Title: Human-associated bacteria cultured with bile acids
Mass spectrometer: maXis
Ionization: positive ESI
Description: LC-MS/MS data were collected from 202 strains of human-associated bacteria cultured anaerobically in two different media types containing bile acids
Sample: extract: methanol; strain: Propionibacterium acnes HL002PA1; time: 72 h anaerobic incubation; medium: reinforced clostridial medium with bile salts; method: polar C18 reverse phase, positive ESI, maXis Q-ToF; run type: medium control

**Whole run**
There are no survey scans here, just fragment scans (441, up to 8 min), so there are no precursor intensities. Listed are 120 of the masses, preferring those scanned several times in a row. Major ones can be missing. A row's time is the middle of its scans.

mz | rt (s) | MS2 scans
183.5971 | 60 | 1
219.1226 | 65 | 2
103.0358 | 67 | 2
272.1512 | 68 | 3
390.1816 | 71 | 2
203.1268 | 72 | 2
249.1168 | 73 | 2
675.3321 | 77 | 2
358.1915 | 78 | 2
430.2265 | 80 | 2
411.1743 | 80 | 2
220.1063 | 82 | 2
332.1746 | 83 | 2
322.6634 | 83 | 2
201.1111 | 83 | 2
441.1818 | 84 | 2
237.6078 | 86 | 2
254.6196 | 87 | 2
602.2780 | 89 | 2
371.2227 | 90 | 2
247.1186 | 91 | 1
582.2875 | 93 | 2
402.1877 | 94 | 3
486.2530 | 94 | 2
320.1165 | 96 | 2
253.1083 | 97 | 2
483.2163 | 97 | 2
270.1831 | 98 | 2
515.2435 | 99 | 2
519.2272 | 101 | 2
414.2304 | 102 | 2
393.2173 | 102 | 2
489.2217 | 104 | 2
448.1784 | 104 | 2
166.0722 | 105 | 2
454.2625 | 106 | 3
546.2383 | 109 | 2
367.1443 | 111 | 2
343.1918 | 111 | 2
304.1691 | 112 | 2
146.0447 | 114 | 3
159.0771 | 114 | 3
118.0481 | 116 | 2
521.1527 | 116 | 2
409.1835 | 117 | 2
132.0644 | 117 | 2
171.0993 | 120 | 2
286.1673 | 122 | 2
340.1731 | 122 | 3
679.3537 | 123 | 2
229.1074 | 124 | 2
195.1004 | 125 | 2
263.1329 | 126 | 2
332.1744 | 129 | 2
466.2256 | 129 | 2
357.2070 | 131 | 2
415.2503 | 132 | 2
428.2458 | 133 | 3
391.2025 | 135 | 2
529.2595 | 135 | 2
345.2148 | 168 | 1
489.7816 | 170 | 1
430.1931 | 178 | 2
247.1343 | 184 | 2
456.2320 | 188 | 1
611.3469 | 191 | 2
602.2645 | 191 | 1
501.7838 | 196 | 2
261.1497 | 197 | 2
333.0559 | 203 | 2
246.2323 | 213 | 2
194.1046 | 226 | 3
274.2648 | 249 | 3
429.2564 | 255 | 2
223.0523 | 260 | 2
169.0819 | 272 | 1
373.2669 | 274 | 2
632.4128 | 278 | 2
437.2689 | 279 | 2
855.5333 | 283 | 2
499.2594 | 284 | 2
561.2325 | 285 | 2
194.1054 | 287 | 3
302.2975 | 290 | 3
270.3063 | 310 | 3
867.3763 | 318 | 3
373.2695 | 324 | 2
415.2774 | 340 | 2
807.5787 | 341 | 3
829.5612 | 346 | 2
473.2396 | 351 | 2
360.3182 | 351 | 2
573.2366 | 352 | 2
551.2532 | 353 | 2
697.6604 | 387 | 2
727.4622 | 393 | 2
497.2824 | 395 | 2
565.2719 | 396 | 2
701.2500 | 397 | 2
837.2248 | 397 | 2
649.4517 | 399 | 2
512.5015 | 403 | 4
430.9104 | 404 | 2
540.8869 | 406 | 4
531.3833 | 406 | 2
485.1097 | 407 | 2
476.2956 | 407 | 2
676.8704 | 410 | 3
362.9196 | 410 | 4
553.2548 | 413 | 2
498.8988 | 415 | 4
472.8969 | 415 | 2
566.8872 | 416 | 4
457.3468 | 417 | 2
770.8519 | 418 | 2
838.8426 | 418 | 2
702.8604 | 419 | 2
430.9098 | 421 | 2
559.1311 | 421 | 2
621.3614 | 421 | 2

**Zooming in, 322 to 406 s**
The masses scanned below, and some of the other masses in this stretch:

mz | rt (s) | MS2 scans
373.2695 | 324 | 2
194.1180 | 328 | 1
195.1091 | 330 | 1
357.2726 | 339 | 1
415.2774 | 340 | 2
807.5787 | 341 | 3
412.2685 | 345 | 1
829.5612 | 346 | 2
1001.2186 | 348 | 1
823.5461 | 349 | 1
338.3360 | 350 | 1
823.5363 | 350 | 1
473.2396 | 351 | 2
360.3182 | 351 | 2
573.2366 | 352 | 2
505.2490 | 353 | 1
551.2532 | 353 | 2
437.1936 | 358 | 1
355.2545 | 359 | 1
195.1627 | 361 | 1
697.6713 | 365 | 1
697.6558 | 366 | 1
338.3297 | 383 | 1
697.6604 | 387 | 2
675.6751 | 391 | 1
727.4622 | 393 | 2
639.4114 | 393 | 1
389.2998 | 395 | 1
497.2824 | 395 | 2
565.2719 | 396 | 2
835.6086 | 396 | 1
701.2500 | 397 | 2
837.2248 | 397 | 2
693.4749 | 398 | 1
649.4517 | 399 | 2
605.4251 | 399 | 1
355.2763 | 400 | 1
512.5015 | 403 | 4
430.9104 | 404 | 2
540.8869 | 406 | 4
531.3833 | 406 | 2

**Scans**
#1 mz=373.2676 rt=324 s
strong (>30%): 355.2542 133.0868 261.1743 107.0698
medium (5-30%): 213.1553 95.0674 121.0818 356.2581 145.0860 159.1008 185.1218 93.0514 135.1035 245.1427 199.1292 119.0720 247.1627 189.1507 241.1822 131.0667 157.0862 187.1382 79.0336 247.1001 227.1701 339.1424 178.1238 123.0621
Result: Ion formula probably C19H37N2O5+. A better scan would help confirm this.

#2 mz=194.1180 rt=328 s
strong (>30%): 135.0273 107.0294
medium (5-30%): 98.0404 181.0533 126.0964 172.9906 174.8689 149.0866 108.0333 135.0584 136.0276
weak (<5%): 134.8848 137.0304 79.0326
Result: Ion formula probably C11H16NO2+. A better scan would help confirm this. Some main peaks are unassigned, so the spectrum may be mixed.

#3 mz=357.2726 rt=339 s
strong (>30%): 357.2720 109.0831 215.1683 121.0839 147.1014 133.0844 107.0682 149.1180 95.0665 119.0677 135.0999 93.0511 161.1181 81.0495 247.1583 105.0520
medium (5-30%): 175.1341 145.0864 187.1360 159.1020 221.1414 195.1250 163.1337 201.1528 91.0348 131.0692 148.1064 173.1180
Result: Fragments with one fitting formula: 163.1337 C8H19O3+, 161.1181 C8H17O3+, 149.1180 C7H17O3+, 145.0864 C7H13O3+. No confident formula. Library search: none.

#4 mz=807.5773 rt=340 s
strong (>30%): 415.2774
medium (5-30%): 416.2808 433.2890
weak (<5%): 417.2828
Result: Ion formula C48H80NaO8+; adduct and structure open. A better scan would help confirm this. Some main peaks are unassigned, so the spectrum may be mixed.

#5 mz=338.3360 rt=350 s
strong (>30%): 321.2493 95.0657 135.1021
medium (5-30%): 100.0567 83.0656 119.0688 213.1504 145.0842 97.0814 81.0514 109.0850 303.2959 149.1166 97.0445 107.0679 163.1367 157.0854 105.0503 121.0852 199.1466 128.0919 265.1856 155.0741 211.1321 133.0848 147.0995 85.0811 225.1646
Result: Fragments with one fitting formula: 135.1021 C6H15O3+, 121.0852 C5H13O3+. No confident formula. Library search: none.

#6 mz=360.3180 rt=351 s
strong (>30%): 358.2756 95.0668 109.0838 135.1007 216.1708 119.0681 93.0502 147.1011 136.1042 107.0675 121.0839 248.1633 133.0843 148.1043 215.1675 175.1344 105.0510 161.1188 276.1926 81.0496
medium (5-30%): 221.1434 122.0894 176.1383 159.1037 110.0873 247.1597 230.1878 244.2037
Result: Fragments with one fitting formula: 135.1007 C6H15O3+. No confident formula. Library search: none.

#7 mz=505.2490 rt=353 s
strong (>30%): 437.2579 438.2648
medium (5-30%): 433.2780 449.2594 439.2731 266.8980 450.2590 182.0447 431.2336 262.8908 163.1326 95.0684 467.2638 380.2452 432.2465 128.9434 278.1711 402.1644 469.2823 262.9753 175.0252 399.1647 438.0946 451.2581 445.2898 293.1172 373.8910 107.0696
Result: Tentatively Velusetrag, CC(C)n1c(=O)c(C(=O)NC2CC3CCC(C2)N3CC(O)CN(C)S(C)(=O)=O)cc2ccccc21 (C25H36N4O5S, [M+H]+). A better scan would help confirm this.
Peak formulas, by exact mass: 449.2594 = C23H37N4O3S+ loss of C2O2; 438.2648 = C25H34N4O3+•; 432.2465 = C24H36N2O3S+•; 402.1644 = C24H24N3OS+; 278.1711 = C11H24N3O5+; 182.0447 = C8H8NO4+; 163.1326 = C8H19O3+; 107.0696 = C4H11O3+
Chance of each structure for C25H36N4O5S [M+H]+: Velusetrag, CC(C)n1c(=O)c(C(=O)NC2CC3CCC(C2)N3CC(O)CN(C)S(C)(=O)=O)cc2ccccc21 0.67; not listed 0.33

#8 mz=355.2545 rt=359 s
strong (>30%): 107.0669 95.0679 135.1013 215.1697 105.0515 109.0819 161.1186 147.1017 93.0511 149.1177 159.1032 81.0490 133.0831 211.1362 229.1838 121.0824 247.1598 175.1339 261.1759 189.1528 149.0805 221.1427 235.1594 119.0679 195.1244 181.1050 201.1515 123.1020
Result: Fragments with one fitting formula: 149.1177 C7H17O3+, 147.1017 C7H15O3+, 135.1013 C6H15O3+. No confident formula. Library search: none.

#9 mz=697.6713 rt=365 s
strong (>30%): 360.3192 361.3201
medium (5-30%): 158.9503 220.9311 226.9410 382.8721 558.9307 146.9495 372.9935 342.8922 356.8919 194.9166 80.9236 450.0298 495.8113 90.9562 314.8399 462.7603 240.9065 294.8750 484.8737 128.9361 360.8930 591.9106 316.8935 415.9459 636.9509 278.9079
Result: Reads as inorganic or metal-containing ion.

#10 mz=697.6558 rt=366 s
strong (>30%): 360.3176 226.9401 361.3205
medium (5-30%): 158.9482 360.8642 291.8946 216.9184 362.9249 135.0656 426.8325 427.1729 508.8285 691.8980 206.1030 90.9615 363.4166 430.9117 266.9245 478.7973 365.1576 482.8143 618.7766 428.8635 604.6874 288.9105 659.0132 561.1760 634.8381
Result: Reads as inorganic or metal-containing ion.

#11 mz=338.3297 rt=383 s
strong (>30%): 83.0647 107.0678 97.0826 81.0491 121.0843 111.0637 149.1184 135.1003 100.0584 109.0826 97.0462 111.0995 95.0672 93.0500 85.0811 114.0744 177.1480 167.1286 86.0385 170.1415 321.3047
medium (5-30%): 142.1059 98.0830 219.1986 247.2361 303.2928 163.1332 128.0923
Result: Losses from the precursor: H2O + NH3 to 303.2928. No confident formula. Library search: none.

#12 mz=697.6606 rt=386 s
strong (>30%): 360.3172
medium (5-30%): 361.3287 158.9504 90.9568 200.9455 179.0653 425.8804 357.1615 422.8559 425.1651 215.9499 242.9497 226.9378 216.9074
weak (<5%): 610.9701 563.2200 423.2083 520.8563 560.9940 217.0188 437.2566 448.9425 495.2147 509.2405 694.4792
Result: Ion formula probably C44H86N2NaO2+. A better scan would help confirm this. Some main peaks are unassigned, so the spectrum may be mixed.

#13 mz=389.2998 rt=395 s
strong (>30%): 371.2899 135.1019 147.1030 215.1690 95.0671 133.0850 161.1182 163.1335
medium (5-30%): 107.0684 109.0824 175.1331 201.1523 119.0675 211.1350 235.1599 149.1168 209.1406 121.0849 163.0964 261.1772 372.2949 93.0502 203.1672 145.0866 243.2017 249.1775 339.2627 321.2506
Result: Losses from the precursor: H2O to 371.2899. Fragments with one fitting formula: 163.1335 C8H19O3+, 149.1168 C7H17O3+, 145.0866 C7H13O3+, 135.1019 C6H15O3+, 121.0849 C5H13O3+. No confident formula. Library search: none.

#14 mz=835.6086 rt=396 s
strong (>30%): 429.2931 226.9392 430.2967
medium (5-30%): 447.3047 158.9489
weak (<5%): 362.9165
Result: Ion formula probably C47H88KO9+. This ion alone may not settle the call.
Peak formulas, by exact mass: 429.2931 = C29H42K+

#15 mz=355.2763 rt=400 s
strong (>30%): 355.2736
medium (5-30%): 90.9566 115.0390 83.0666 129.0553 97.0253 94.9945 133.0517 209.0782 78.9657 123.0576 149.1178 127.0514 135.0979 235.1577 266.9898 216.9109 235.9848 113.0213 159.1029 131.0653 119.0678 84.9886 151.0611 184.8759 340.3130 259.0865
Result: Fragments with one fitting formula: 149.1178 C7H17O3+, 129.0553 C6H9O3+, 115.0390 C5H7O3+. No confident formula. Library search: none.

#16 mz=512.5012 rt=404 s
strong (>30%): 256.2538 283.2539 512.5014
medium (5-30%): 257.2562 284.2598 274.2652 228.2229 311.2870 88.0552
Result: Ion formula probably C32H66NO3+. A better scan would help confirm this. Some main peaks are unassigned, so the spectrum may be mixed.

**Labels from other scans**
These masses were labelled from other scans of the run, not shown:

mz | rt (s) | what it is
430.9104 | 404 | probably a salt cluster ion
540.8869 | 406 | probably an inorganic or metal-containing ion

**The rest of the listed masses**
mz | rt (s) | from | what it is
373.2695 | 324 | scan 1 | tentatively C19H37N2O5+
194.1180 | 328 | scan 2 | tentatively C11H16NO2+ (the spectrum may be mixed)
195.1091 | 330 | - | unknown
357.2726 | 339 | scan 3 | unknown
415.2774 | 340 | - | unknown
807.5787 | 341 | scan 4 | probably C48H80NaO8+ (the spectrum may be mixed)
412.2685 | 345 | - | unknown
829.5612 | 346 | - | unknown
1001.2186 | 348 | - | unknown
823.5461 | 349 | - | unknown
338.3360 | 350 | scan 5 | unknown
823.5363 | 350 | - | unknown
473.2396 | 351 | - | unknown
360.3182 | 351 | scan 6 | unknown
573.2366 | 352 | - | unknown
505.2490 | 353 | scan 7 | tentatively Velusetrag, C25H36N4O5S [M+H]+
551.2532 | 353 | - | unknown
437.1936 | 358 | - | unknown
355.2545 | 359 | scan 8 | unknown
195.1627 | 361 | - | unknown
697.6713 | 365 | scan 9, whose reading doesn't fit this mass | unknown
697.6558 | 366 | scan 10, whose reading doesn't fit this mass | unknown
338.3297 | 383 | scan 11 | unknown
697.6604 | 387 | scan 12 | tentatively C44H86N2NaO2+ (the spectrum may be mixed)
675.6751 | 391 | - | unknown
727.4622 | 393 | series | probably a PEG-type polymer or detergent, one of a series with steps of C2H4O
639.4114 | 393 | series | probably a PEG-type polymer or detergent, one of a series with steps of C2H4O
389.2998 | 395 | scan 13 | unknown
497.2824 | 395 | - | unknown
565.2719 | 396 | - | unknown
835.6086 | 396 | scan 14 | tentatively C47H88KO9+
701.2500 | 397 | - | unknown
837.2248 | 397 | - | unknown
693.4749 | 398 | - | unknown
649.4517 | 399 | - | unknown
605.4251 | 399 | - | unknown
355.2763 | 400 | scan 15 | unknown
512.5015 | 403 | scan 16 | tentatively C32H66NO3+ (the spectrum may be mixed)
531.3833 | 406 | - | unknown